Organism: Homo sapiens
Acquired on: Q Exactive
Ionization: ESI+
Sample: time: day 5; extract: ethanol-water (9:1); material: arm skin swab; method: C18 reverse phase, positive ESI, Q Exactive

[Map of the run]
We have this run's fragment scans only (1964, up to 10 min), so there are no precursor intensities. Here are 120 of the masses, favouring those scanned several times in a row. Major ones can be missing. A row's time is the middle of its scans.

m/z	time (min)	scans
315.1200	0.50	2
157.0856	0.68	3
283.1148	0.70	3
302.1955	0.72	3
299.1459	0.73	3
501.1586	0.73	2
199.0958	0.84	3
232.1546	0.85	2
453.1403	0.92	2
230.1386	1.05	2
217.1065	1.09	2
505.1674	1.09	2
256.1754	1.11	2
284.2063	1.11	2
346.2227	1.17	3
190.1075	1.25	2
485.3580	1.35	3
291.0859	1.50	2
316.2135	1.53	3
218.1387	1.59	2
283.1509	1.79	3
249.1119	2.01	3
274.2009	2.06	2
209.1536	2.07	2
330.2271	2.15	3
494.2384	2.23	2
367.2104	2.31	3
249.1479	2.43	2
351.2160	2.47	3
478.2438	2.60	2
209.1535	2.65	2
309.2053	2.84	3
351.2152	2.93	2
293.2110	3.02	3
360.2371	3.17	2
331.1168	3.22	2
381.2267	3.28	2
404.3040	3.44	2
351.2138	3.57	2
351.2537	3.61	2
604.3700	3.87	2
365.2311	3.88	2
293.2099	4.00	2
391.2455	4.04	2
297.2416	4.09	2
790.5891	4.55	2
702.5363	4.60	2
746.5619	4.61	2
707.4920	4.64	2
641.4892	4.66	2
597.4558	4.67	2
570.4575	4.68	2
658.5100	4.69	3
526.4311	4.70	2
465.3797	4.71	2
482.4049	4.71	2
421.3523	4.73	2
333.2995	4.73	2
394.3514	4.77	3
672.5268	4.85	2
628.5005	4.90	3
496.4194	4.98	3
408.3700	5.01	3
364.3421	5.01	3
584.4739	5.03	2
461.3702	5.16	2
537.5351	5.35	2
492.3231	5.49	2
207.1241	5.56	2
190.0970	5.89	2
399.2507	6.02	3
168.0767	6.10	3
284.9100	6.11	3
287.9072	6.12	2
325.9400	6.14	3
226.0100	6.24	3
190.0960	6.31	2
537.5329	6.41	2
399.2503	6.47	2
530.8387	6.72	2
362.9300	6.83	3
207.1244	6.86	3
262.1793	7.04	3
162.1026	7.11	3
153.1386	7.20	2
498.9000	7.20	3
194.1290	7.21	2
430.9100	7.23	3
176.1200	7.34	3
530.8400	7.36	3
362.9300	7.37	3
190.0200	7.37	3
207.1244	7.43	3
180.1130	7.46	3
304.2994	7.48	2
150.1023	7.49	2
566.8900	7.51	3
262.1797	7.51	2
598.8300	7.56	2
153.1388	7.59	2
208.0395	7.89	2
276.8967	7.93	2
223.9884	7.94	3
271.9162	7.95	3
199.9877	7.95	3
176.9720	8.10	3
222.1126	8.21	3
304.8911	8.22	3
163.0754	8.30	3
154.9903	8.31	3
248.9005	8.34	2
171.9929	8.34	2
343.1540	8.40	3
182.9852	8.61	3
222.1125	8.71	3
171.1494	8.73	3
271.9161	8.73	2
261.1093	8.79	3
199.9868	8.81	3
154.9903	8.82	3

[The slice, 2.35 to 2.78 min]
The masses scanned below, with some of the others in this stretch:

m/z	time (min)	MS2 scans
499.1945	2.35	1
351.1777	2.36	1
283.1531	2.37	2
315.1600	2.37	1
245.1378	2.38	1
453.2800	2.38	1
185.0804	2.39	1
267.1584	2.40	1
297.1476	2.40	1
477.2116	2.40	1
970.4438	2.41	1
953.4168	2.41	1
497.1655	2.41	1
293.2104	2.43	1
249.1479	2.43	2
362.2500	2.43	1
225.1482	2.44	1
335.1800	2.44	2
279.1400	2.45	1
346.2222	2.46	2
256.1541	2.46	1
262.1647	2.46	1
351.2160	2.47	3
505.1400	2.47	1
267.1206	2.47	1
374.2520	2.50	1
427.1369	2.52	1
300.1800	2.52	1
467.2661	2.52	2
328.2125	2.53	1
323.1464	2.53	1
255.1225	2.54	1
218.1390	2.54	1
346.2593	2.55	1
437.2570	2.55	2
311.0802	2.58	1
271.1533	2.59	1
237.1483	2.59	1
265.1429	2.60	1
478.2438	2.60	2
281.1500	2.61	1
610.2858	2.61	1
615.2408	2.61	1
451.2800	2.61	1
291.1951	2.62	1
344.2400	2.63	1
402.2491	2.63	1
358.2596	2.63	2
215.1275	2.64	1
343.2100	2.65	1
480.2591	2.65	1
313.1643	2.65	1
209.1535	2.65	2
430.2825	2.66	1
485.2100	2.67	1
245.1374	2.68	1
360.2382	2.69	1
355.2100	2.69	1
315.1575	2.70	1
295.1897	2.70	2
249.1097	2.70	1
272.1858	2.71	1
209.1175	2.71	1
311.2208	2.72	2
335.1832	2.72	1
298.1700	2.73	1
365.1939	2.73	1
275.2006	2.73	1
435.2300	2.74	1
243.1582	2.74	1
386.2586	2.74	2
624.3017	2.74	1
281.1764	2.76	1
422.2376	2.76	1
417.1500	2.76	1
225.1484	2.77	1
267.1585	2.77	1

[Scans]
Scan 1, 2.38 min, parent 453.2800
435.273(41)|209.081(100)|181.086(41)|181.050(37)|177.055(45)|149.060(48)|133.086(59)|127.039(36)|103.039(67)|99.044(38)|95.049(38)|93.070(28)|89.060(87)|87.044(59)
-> Low-mass fragments fit 103.039 C4H7O3+, 93.070 C7H9+, 89.060 C4H9O2+, 87.044 C4H7O2+. No formula scored well. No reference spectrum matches.

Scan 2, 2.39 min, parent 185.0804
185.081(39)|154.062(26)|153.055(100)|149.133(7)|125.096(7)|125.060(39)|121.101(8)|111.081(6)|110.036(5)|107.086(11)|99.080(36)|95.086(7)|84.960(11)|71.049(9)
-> Likely formula C9H12O4 ([M+H]+, ion C9H13O4+). (p = 1.00).
Possible structures for C9H12O4 [M+H]+ (probability): 0.44 3,4,5-Trimethoxyphenol, COc1cc(O)cc(OC)c1OC; 0.21 2,3,5-trimethoxyphenol, COc1cc(O)c(OC)c(OC)c1; 0.07 2,4,5-trimethoxyphenol, COc1cc(OC)c(OC)cc1O; 0.07 2,4,6-Trimethoxyphenol, COc1cc(OC)c(O)c(OC)c1; 0.21 not listed
Annotated peaks: 71.049 = C4H7O+; 95.086 = C7H11+ (C2H2O4 lost); 99.080 = C6H11O+ (C3H2O3 lost); 107.086 = C8H11+ (CH2O4 lost); 111.081 = C7H11O+ (C2H2O3 lost); 125.060 = C7H9O2+ (C2H4O2 lost); 153.055 = C8H9O3+ (CH4O lost); 154.062 = C8H10O3+•; 185.081 = C9H13O4+ precursor

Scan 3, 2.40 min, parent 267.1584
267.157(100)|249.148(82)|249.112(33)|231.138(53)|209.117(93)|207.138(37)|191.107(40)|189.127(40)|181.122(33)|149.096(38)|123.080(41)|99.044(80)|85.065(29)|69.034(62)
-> Composition C15H23O4+; not identified further. (p = 1.00).
Annotated peaks: 69.034 = C4H5O+; 85.065 = C5H9O+; 99.044 = C5H7O2+; 123.080 = C8H11O+; 149.096 = C10H13O+; 181.122 = C11H17O2+ (C4H6O2 lost); 189.127 = C13H17O+ (C2H6O3 lost); 191.107 = C12H15O2+ (C3H8O2 lost); 207.138 = C13H19O2+ (C2H4O2 lost); 209.117 = C12H17O3+ (C3H6O lost); 231.138 = C15H19O2+ (2 H2O lost); 249.148 = C15H21O3+ (H2O lost); 267.157 = C15H23O4+ precursor

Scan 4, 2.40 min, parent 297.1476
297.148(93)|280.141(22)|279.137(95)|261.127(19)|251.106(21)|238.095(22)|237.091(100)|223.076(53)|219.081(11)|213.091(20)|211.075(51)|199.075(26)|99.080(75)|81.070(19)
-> Likely formula C19H20O3 ([M+H]+, ion C19H21O3+). (p = 0.95).
Possible structures for C19H20O3 [M+H]+ (probability): 0.17 acerogenin E, O=C1CCCCc2ccc(O)c(c2)-c2cc(ccc2O)CC1; 0.83 not listed
Annotated peaks: 81.070 = C6H9+; 99.080 = C6H11O+; 199.075 = C13H11O2+ (C6H10O lost); 211.075 = C14H11O2+ (C5H10O lost); 213.091 = C14H13O2+ (C5H8O lost); 219.081 = C16H11O+; 223.076 = C15H11O2+ (C4H10O lost); 237.091 = C16H13O2+ (C3H8O lost); 251.106 = C17H15O2+ (C2H6O lost); 261.127 = C19H17O+ (2 H2O lost); 279.137 = C19H19O2+ (H2O lost); 297.148 = C19H21O3+ precursor

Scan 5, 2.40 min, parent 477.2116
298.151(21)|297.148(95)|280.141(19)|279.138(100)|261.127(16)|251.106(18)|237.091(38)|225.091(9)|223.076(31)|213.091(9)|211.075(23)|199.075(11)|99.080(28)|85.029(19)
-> Likely formula C25H32O9 ([M+H]+, ion C25H33O9+). (p = 1.00).
Annotated peaks: 85.029 = C4H5O2+; 99.080 = C6H11O+; 199.075 = C13H11O2+; 211.075 = C14H11O2+; 213.091 = C14H13O2+; 223.076 = C15H11O2+; 225.091 = C15H13O2+; 237.091 = C16H13O2+; 251.106 = C17H15O2+; 261.127 = C19H17O+; 279.138 = C19H19O2+; 297.148 = C19H21O3+

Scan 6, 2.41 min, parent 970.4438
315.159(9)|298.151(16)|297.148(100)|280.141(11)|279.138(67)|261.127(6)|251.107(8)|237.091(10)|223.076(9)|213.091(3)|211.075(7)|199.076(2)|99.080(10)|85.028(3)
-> Comes out with scan 5, and together they fit one molecule, C25H32O9, as [M+H]+ there and [2M+NH4]+ here. The ion is then C50H68NO18+.
Annotated peaks: 99.080 = C6H11O+; 211.075 = C14H11O2+; 223.076 = C15H11O2+; 237.091 = C16H13O2+; 251.107 = C17H15O2+; 261.127 = C19H17O+; 279.138 = C19H19O2+; 297.148 = C19H21O3+; 315.159 = C19H23O4+

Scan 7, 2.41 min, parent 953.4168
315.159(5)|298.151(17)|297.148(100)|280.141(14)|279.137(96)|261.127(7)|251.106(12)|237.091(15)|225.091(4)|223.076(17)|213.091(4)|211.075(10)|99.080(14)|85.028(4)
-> Comes out with scan 5, and together they fit one molecule, C25H32O9, as [M+H]+ there and [2M+H]+ here. So this ion is probably C50H65O18+.
Possible structures for C25H32O9 [2M+H]+ (probability): 0.24 OCC1OC(OC2CCc3ccc(O)c(c3)-c3cc(ccc3O)CCC(O)C2)C(O)C(O)C1O; 0.76 not listed
Annotated peaks: 85.028 = C4H5O2+; 99.080 = C6H11O+; 211.075 = C14H11O2+; 223.076 = C15H11O2+; 225.091 = C15H13O2+; 237.091 = C16H13O2+; 251.106 = C17H15O2+; 261.127 = C19H17O+; 279.137 = C19H19O2+; 297.148 = C19H21O3+; 315.159 = C19H23O4+

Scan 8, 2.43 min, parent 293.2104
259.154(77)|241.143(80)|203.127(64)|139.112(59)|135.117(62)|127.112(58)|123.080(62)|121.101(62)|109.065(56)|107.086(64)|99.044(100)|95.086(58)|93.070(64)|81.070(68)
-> Composition C18H29O3+; not identified further. (p = 1.00).
Annotated peaks: 81.070 = C6H9+; 93.070 = C7H9+; 95.086 = C7H11+; 99.044 = C5H7O2+; 107.086 = C8H11+; 109.065 = C7H9O+; 121.101 = C9H13+; 123.080 = C8H11O+; 127.112 = C8H15O+; 135.117 = C10H15+; 139.112 = C9H15O+

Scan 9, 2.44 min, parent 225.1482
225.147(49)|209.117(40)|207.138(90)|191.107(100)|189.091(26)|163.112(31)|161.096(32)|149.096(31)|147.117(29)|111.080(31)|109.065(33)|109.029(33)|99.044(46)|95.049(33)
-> Likely formula C13H20O3 ([M+H]+, ion C13H21O3+). (p = 0.93).
Annotated peaks: 95.049 = C6H7O+; 99.044 = C5H7O2+; 109.029 = C6H5O2+; 109.065 = C7H9O+; 111.080 = C7H11O+; 147.117 = C11H15+ (C2H6O3 lost); 149.096 = C10H13O+ (C3H8O2 lost); 161.096 = C11H13O+; 163.112 = C11H15O+ (C2H6O2 lost); 191.107 = C12H15O2+; 207.138 = C13H19O2+ (H2O lost); 209.117 = C12H17O3+ (CH4 lost); 225.147 = C13H21O3+ precursor

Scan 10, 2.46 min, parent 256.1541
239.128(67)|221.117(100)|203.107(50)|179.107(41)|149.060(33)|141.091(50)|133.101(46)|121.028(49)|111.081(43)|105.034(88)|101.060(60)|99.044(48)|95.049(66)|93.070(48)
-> Likely formula C13H18O4 ([M+NH4]+, ion C13H22NO4+). (p = 0.92).
Annotated peaks: 93.070 = C7H9+; 95.049 = C6H7O+; 99.044 = C5H7O2+; 101.060 = C5H9O2+; 105.034 = C7H5O+; 111.081 = C7H11O+; 121.028 = C7H5O2+; 133.101 = C10H13+; 141.091 = C8H13O2+; 179.107 = C11H15O2+ (C2H7NO2 lost); 203.107 = C13H15O2+ (2 H2O + NH3 lost); 221.117 = C13H17O3+ (H2O + NH3 lost); 239.128 = C13H19O4+ (NH3 lost)

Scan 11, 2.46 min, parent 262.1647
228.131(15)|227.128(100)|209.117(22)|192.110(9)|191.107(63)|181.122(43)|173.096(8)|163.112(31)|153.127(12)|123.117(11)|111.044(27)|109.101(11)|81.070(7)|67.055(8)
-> Likely formula C12H20O5 ([M+NH4]+, ion C12H24NO5+). (p = 0.99).
Annotated peaks: 67.055 = C5H7+; 81.070 = C6H9+; 109.101 = C8H13+; 111.044 = C6H7O2+; 123.117 = C9H15+; 153.127 = C10H17O+; 163.112 = C11H15O+; 173.096 = C12H13O+; 181.122 = C11H17O2+; 191.107 = C12H15O2+; 209.117 = C12H17O3+ (2 H2O + NH3 lost); 227.128 = C12H19O4+ (H2O + NH3 lost)

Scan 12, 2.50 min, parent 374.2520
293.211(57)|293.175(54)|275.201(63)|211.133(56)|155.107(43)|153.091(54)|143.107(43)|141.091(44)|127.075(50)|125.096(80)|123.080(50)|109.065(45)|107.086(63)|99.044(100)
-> Likely formula C19H32O6 ([M+NH4]+, ion C19H36NO6+). (p = 0.94).
Annotated peaks: 99.044 = C5H7O2+; 107.086 = C8H11+; 109.065 = C7H9O+; 123.080 = C8H11O+; 125.096 = C8H13O+; 127.075 = C7H11O2+; 141.091 = C8H13O2+; 143.107 = C8H15O2+; 153.091 = C9H13O2+; 155.107 = C9H15O2+; 211.133 = C12H19O3+; 275.201 = C18H27O2+; 293.175 = C17H25O4+; 293.211 = C18H29O3+

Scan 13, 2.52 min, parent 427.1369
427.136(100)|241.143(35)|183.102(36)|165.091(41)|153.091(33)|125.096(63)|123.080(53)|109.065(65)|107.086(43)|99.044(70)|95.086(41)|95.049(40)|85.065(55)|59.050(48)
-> Likely formula C21H24O8 ([M+Na]+, ion C21H24NaO8+). This scan alone may not settle the call. (p = 0.91).
Annotated peaks: 59.050 = C3H7O+; 85.065 = C5H9O+; 95.049 = C6H7O+; 95.086 = C7H11+; 99.044 = C5H7O2+; 107.086 = C8H11+; 109.065 = C7H9O+; 123.080 = C8H11O+; 125.096 = C8H13O+; 153.091 = C9H13O2+; 165.091 = C10H13O2+; 183.102 = C10H15O3+; 241.143 = C13H21O4+; 427.136 = C21H24NaO8+ precursor

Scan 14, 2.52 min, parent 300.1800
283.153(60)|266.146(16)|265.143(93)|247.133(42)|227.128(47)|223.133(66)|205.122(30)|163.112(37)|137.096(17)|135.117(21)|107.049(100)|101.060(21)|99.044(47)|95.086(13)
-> Likely formula C15H22O5 ([M+NH4]+, ion C15H26NO5+). (p = 0.98).
Possible structures for C15H22O5 [M+NH4]+ (probability): 0.08 artemisinin, CC1CCC2C(C)C(=O)OC3OC4(C)CCC1C32OO4; 0.04 Pleurospiroketal A, C=C1C2CCC(C)(O)C(O)C2OC12OC(C)(C)CC2=O; 0.04 4,4-bis(2-oxopropyl)nonane-2,5,8-trione, CC(=O)CCC(=O)C(CC(C)=O)(CC(C)=O)CC(C)=O; 0.03 C=C1C(=O)OC(CC(C)=O)C1CC(=O)C(C)CCCO; 0.81 not listed
Annotated peaks: 95.086 = C7H11+; 99.044 = C5H7O2+; 101.060 = C5H9O2+; 107.049 = C7H7O+; 135.117 = C10H15+; 137.096 = C9H13O+; 163.112 = C11H15O+; 205.122 = C13H17O2+; 223.133 = C13H19O3+ (C2H7NO2 lost); 227.128 = C12H19O4+ (C3H7NO lost); 247.133 = C15H19O3+ (2 H2O + NH3 lost); 265.143 = C15H21O4+ (H2O + NH3 lost); 283.153 = C15H23O5+ (NH3 lost)

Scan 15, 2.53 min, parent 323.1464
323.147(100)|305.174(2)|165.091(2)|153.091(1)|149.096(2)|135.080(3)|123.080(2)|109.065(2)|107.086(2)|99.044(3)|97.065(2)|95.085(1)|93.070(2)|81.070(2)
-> Composition C15H24NaO6+; not identified further. This ion alone may not settle the call. (p = 0.97).
Annotated peaks: 81.070 = C6H9+; 93.070 = C7H9+; 95.085 = C7H11+; 97.065 = C6H9O+; 99.044 = C5H7O2+; 107.086 = C8H11+; 109.065 = C7H9O+; 123.080 = C8H11O+; 135.080 = C9H11O+; 149.096 = C10H13O+; 153.091 = C9H13O2+; 165.091 = C10H13O2+; 323.147 = C15H24NaO6+ precursor

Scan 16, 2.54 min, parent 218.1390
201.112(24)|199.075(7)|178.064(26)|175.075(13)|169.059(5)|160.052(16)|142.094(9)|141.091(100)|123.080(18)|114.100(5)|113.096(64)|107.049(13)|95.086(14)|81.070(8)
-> Likely formula C10H16O4 ([M+NH4]+, ion C10H20NO4+). (p = 0.96).
Annotated peaks: 81.070 = C6H9+; 95.086 = C7H11+; 107.049 = C7H7O+; 113.096 = C7H13O+; 123.080 = C8H11O+; 141.091 = C8H13O2+ (C2H7NO2 lost); 201.112 = C10H17O4+ (NH3 lost)

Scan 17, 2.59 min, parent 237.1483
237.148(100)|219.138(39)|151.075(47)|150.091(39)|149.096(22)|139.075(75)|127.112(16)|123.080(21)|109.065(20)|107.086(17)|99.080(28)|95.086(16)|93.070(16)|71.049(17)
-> Composition C14H21O3+; not identified further. (p = 1.00).
Annotated peaks: 71.049 = C4H7O+; 93.070 = C7H9+; 95.086 = C7H11+; 99.080 = C6H11O+; 107.086 = C8H11+; 109.065 = C7H9O+; 123.080 = C8H11O+; 127.112 = C8H15O+; 139.075 = C8H11O2+ (C6H10O lost); 149.096 = C10H13O+ (C4H8O2 lost); 151.075 = C9H11O2+ (C5H10O lost); 219.138 = C14H19O2+ (H2O lost); 237.148 = C14H21O3+ precursor

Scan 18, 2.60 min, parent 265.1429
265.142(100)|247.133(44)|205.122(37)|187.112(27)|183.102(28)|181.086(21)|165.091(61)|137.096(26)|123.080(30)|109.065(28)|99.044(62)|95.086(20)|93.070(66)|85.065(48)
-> Appears at about the same time as scan 14, and together they fit one molecule, C15H22O5, as [M+NH4]+ there and [M+H-H2O]+ here. That would make the ion C15H21O4+.
Annotated peaks: 85.065 = C5H9O+; 93.070 = C7H9+; 95.086 = C7H11+; 99.044 = C5H7O2+; 109.065 = C7H9O+; 123.080 = C8H11O+; 137.096 = C9H13O+; 165.091 = C10H13O2+; 181.086 = C10H13O3+ (C5H8O lost); 183.102 = C10H15O3+ (C5H6O lost); 187.112 = C13H15O+ (C2H6O3 lost); 205.122 = C13H17O2+ (C2H4O2 lost); 247.133 = C15H19O3+ (H2O lost); 265.142 = C15H21O4+ precursor

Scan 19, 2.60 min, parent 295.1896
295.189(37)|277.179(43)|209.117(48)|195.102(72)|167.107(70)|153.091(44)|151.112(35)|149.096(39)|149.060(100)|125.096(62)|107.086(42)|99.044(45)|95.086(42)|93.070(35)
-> Composition C17H27O4+; not identified further. (p = 0.99).
Annotated peaks: 93.070 = C7H9+; 95.086 = C7H11+; 99.044 = C5H7O2+; 107.086 = C8H11+; 125.096 = C8H13O+; 149.060 = C9H9O2+; 149.096 = C10H13O+; 151.112 = C10H15O+; 153.091 = C9H13O2+; 167.107 = C10H15O2+; 195.102 = C11H15O3+; 209.117 = C12H17O3+ (C5H10O lost); 277.179 = C17H25O3+ (H2O lost); 295.189 = C17H27O4+ precursor

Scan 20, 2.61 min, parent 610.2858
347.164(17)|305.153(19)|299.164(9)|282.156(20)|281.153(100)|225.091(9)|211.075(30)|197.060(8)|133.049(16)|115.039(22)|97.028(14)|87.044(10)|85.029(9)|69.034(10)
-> Tentatively Aceroside III, OCC1(O)COC(OCC2OC(OC3CCCCc4ccc(O)c(c4)Oc4ccc(cc4)CC3)C(O)C(O)C2O)C1O or a related isomer (C30H40O12, [M+NH4]+). (p = 0.52).
Possible structures for C30H40O12 [M+NH4]+ (probability): 0.34 Aceroside III, OCC1(O)COC(OCC2OC(OC3CCCCc4ccc(O)c(c4)Oc4ccc(cc4)CC3)C(O)C(O)C2O)C1O; 0.13 OCC1(O)COC(OCC2OC(OC3CCCCc4ccc(O)c(c4)Oc4cccc(c4)CC3)C(O)C(O)C2O)C1O; 0.53 not listed
Annotated peaks: 69.034 = C4H5O+; 85.029 = C4H5O2+; 87.044 = C4H7O2+; 97.028 = C5H5O2+; 115.039 = C5H7O3+; 133.049 = C5H9O4+; 197.060 = C13H9O2+; 211.075 = C14H11O2+; 225.091 = C15H13O2+; 281.153 = C19H21O2+; 299.164 = C19H23O3+; 305.153 = C21H21O2+

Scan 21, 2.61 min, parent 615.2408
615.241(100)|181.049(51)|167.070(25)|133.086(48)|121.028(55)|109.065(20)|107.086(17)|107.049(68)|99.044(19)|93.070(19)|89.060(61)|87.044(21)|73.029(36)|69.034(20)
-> Elutes with scan 20, and the two masses fit one molecule, C30H40O12, as [M+NH4]+ there and [M+Na]+ here. So this ion is probably C30H40NaO12+.
Annotated peaks: 69.034 = C4H5O+; 73.029 = C3H5O2+; 87.044 = C4H7O2+; 89.060 = C4H9O2+; 93.070 = C7H9+; 99.044 = C5H7O2+; 107.049 = C7H7O+; 107.086 = C8H11+; 109.065 = C7H9O+; 121.028 = C7H5O2+; 133.086 = C6H13O3+; 167.070 = C9H11O3+; 181.049 = C9H9O4+; 615.241 = C30H40NaO12+ precursor

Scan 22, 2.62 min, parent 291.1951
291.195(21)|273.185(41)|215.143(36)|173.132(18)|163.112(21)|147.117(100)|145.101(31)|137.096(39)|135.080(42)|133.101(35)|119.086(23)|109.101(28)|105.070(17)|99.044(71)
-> Composition C18H27O3+; not identified further. (p = 1.00).
Annotated peaks: 99.044 = C5H7O2+; 105.070 = C8H9+; 109.101 = C8H13+; 119.086 = C9H11+; 133.101 = C10H13+; 135.080 = C9H11O+; 137.096 = C9H13O+; 145.101 = C11H13+; 147.117 = C11H15+; 163.112 = C11H15O+; 173.132 = C13H17+; 215.143 = C15H19O+ (C3H8O2 lost); 273.185 = C18H25O2+ (H2O lost); 291.195 = C18H27O3+ precursor

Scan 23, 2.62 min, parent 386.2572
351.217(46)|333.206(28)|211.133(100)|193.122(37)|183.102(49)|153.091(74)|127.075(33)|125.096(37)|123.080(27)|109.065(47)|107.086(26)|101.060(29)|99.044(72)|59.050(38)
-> Low-mass fragments fit 107.086 C8H11+, 59.050 C3H7O+. No formula scored well. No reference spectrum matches.

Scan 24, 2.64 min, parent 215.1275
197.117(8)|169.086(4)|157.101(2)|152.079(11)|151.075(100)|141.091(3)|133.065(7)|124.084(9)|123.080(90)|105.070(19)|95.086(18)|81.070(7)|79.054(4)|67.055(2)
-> Likely formula C11H18O4 ([M+H]+, ion C11H19O4+). (p = 0.93).
Possible structures for C11H18O4 [M+H]+ (probability): 0.11 COC(=O)CCC=CCCCC(=O)OC (in silico); 0.09 dimethyl 2-(4-methylpent-4-enyl)propanedioate, C=C(C)CCCC(C(=O)OC)C(=O)OC; 0.04 dimethyl (Z)-3-methyloct-2-enedioate, COC(=O)C=C(C)CCCCC(=O)OC; 0.76 not listed
Annotated peaks: 79.054 = C6H7+; 81.070 = C6H9+; 95.086 = C7H11+; 105.070 = C8H9+; 123.080 = C8H11O+ (C3H8O3 lost); 133.065 = C9H9O+; 151.075 = C9H11O2+; 197.117 = C11H17O3+ (H2O lost)

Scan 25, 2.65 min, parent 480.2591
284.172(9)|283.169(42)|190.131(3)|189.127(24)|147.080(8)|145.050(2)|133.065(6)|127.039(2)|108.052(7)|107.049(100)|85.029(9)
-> [M+NH4]+ of 2-[1,7-bis(4-hydroxyphenyl)heptan-3-yloxy]-6-(hydroxymethyl)oxane-3,4,5-triol (C25H34O8); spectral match. OCC1OC(OC(CCCCc2ccc(O)cc2)CCc2ccc(O)cc2)C(O)C(O)C1O A positional isomer or stereoisomer could give the same spectrum. Class: Phenylpropanoids and polyketides / Diarylheptanoids.
Annotated peaks: 85.029 = C4H5O2+; 107.049 = C7H7O+; 127.039 = C6H7O3+; 133.065 = C9H9O+; 145.050 = C6H9O4+; 147.080 = C10H11O+; 189.127 = C13H17O+; 283.169 = C19H23O2+

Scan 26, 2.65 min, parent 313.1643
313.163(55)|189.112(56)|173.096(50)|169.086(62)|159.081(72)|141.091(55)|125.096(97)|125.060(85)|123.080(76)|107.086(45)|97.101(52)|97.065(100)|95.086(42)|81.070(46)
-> Best ion formula, uncertain: C16H25O6+. (p = 0.56).
Annotated peaks: 81.070 = C6H9+; 95.086 = C7H11+; 97.065 = C6H9O+; 97.101 = C7H13+; 107.086 = C8H11+; 123.080 = C8H11O+; 125.060 = C7H9O2+; 125.096 = C8H13O+; 141.091 = C8H13O2+; 159.081 = C11H11O+; 169.086 = C9H13O3+; 189.112 = C9H17O4+; 313.163 = C16H25O6+ precursor

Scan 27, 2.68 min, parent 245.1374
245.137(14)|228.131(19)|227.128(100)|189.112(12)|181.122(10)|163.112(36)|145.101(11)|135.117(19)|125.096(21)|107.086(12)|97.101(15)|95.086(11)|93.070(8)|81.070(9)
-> Best ion formula, uncertain: C12H21O5+. (p = 0.86).
Annotated peaks: 81.070 = C6H9+; 93.070 = C7H9+; 95.086 = C7H11+; 97.101 = C7H13+; 107.086 = C8H11+; 125.096 = C8H13O+; 135.117 = C10H15+; 145.101 = C11H13+; 163.112 = C11H15O+; 181.122 = C11H17O2+ (CH2O2 + H2O lost); 189.112 = C9H17O4+ (C3H4O lost); 227.128 = C12H19O4+ (H2O lost); 245.137 = C12H21O5+ precursor

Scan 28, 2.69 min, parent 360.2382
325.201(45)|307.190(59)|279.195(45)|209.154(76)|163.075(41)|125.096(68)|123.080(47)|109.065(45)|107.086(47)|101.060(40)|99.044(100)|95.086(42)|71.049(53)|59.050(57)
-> Likely formula C18H30O6 ([M+NH4]+, ion C18H34NO6+). (p = 0.99).
Annotated peaks: 59.050 = C3H7O+; 71.049 = C4H7O+; 95.086 = C7H11+; 99.044 = C5H7O2+; 101.060 = C5H9O2+; 107.086 = C8H11+; 109.065 = C7H9O+; 123.080 = C8H11O+; 125.096 = C8H13O+; 163.075 = C10H11O2+; 209.154 = C13H21O2+; 279.195 = C17H27O3+; 307.190 = C18H27O4+ (2 H2O + NH3 lost); 325.201 = C18H29O5+ (H2O + NH3 lost)

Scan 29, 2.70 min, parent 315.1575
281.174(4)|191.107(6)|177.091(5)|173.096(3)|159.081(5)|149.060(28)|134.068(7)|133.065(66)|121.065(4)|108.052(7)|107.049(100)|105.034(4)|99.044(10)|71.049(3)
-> Tentative: Platyphyllonol (C19H22O4, [M+H]+), O=C(CCc1ccc(O)cc1)CC(O)CCc1ccc(O)cc1, or a close isomer. Class: Phenylpropanoids and polyketides / Diarylheptanoids.
Annotated peaks: 107.049 = C7H7O+; 121.065 = C8H9O+; 133.065 = C9H9O+; 159.081 = C11H11O+

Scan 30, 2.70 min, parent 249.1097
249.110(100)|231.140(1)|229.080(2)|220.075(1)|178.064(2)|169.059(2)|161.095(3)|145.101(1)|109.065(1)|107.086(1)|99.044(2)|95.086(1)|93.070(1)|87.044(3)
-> Likely formula C12H18O4 ([M+Na]+, ion C12H18NaO4+). (p = 0.97).
Annotated peaks: 87.044 = C4H7O2+; 93.070 = C7H9+; 95.086 = C7H11+; 99.044 = C5H7O2+; 107.086 = C8H11+; 109.065 = C7H9O+; 145.101 = C11H13+; 161.095 = C9H14NaO+ (C3H4O3 lost); 249.110 = C12H18NaO4+ precursor

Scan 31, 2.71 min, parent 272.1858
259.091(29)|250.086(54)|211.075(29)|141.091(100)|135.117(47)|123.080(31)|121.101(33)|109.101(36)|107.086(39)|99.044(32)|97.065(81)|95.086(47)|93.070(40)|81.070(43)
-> Likely formula C14H22O4 ([M+NH4]+, ion C14H26NO4+). (p = 0.91).
Annotated peaks: 81.070 = C6H9+; 93.070 = C7H9+; 95.086 = C7H11+; 97.065 = C6H9O+; 99.044 = C5H7O2+; 107.086 = C8H11+; 109.101 = C8H13+; 121.101 = C9H13+; 123.080 = C8H11O+; 135.117 = C10H15+; 141.091 = C8H13O2+

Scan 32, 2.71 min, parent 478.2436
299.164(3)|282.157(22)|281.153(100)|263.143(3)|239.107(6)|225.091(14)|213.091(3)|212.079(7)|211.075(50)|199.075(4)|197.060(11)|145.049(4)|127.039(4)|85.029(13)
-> Likely formula C25H32O8 ([M+NH4]+, ion C25H36NO8+). (p = 0.99).
Annotated peaks: 85.029 = C4H5O2+; 145.049 = C6H9O4+; 197.060 = C13H9O2+; 199.075 = C13H11O2+; 211.075 = C14H11O2+; 225.091 = C15H13O2+; 239.107 = C16H15O2+; 281.153 = C19H21O2+

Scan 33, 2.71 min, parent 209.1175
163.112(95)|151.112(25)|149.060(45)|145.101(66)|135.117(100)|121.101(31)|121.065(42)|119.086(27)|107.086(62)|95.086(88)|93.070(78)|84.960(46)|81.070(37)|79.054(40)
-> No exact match. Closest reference: Dihydroactinidiolide, CC1(C)CCCC2(C)OC(=O)C=C12 ([M+H]+ 181.1223), shifted by +27.9949 (+CO). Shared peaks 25, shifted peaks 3. Formula C12H16O3, [M+H]+. Treat the relationship as a lead only.
Annotated peaks: 79.054 = C6H7+; 81.070 = C6H9+; 93.070 = C7H9+; 95.086 = C7H11+; 107.086 = C8H11+; 119.086 = C9H11+ (C3H6O3 lost); 121.065 = C8H9O+ (C4H8O2 lost); 121.101 = C9H13+ (C3H4O3 lost); 135.117 = C10H15+ (C2H2O3 lost); 145.101 = C11H13+ (CH2O2 + H2O lost); 149.060 = C9H9O2+ (C3H8O lost); 163.112 = C11H15O+ (CH2O2 lost)

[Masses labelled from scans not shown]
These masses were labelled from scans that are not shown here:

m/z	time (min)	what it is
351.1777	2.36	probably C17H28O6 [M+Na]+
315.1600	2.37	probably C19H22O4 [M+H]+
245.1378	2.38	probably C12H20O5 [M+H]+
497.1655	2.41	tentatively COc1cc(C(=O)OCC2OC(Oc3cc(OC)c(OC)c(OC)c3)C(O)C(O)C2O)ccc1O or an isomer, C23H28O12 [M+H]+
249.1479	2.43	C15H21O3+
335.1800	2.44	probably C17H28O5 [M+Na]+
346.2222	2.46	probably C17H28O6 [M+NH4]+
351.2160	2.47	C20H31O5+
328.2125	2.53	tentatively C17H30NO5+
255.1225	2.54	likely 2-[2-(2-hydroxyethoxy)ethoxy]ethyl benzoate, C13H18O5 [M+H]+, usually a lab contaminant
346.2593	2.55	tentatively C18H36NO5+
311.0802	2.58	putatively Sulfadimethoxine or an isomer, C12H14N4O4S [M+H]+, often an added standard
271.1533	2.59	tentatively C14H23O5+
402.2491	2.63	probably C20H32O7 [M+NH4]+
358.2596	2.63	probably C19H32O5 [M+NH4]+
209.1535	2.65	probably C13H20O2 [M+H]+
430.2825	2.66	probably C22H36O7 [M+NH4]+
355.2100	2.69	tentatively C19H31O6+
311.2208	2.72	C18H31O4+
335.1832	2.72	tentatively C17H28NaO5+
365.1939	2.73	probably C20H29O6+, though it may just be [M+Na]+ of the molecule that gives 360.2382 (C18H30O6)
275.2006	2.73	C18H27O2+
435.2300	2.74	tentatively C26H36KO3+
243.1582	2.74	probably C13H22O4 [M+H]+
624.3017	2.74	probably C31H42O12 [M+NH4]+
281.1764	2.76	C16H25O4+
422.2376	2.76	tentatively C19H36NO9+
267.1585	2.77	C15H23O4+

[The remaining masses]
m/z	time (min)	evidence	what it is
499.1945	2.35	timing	probably [M+Na]+ of the molecule that gives 477.2116 (C25H32O9)
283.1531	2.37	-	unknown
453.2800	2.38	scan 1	unknown
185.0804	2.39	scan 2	probably C9H12O4 [M+H]+
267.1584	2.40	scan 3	C15H23O4+
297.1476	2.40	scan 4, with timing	probably [M+H-H2O]+ of the molecule that gives 315.1600 (C19H22O4)
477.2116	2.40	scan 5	probably C25H32O9 [M+H]+
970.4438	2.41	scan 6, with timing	probably [2M+NH4]+ of the molecule that gives 477.2116 (C25H32O9)
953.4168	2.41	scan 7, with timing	probably [2M+H]+ of the molecule that gives 477.2116 (C25H32O9)
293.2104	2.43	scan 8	C18H29O3+
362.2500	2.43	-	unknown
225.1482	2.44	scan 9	probably C13H20O3 [M+H]+
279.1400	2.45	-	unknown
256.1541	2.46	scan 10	probably C13H18O4 [M+NH4]+
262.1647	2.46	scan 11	probably C12H20O5 [M+NH4]+
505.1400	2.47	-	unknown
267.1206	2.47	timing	probably [M+Na]+ of the molecule that gives 262.1647 (C12H20O5)
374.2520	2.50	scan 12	probably C19H32O6 [M+NH4]+
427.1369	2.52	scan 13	probably C21H24O8 [M+Na]+
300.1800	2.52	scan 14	probably C15H22O5 [M+NH4]+
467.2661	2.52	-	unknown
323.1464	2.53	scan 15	probably C15H24NaO6+
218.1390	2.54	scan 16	probably C10H16O4 [M+NH4]+
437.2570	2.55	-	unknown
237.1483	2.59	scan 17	C14H21O3+
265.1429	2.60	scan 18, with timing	probably [M+H-H2O]+ of the molecule that gives 300.1800 (C15H22O5)
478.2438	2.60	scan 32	probably C25H32O8 [M+NH4]+
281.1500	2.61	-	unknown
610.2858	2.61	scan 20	tentatively Aceroside III or an isomer, C30H40O12 [M+NH4]+
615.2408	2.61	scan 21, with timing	probably [M+Na]+ of the molecule that gives 610.2858 (tentatively Aceroside III or an isomer)
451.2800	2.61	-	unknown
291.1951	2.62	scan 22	C18H27O3+
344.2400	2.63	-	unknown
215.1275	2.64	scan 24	probably C11H18O4 [M+H]+
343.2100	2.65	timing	probably [M+H]+ of the molecule that gives 360.2382 (C18H30O6)
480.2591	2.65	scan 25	putatively 2-[1,7-bis(4-hydroxyphenyl)heptan-3-yloxy]-6-(hydroxymethyl)oxane-3,4,5-triol or an isomer, C25H34O8 [M+NH4]+
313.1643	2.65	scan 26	tentatively C16H25O6+
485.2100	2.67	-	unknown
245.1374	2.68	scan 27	tentatively C12H21O5+
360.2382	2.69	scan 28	probably C18H30O6 [M+NH4]+
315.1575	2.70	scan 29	tentatively Platyphyllonol or an isomer, C19H22O4 [M+H]+
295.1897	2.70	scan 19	C17H27O4+
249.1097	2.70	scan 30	probably C12H18O4 [M+Na]+
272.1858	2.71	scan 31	probably C14H22O4 [M+NH4]+
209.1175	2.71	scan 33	probably C12H16O3 [M+H]+
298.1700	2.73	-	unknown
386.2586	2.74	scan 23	unknown
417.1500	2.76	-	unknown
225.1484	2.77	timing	probably [M+H-H2O]+ of the molecule that gives 243.1582 (C13H22O4)

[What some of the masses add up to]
- At 2.37 min, 2 masses probably come from one molecule, C19H22O4: 315.1600 [M+H]+ and 297.1476 [M+H-H2O]+.
- At 2.40 min, 4 masses probably come from one molecule, C25H32O9: 477.2116 [M+H]+, 499.1945 [M+Na]+, 953.4168 [2M+H]+ and 970.4438 [2M+NH4]+.
- At 2.46 min, 2 masses probably come from one molecule, C12H20O5: 262.1647 [M+NH4]+ and 267.1206 [M+Na]+.
- At 2.52 min, 2 masses probably come from one molecule, C15H22O5: 300.1800 [M+NH4]+ and 265.1429 [M+H-H2O]+.
- At 2.61 min, 2 masses probably come from one molecule, tentatively Aceroside III or an isomer (C30H40O12): 610.2858 [M+NH4]+ and 615.2408 [M+Na]+.
- At 2.69 min, 2 masses probably come from one molecule, C18H30O6: 360.2382 [M+NH4]+ and 343.2100 [M+H]+.
- At 2.74 min, 2 masses probably come from one molecule, C13H22O4: 243.1582 [M+H]+ and 225.1484 [M+H-H2O]+.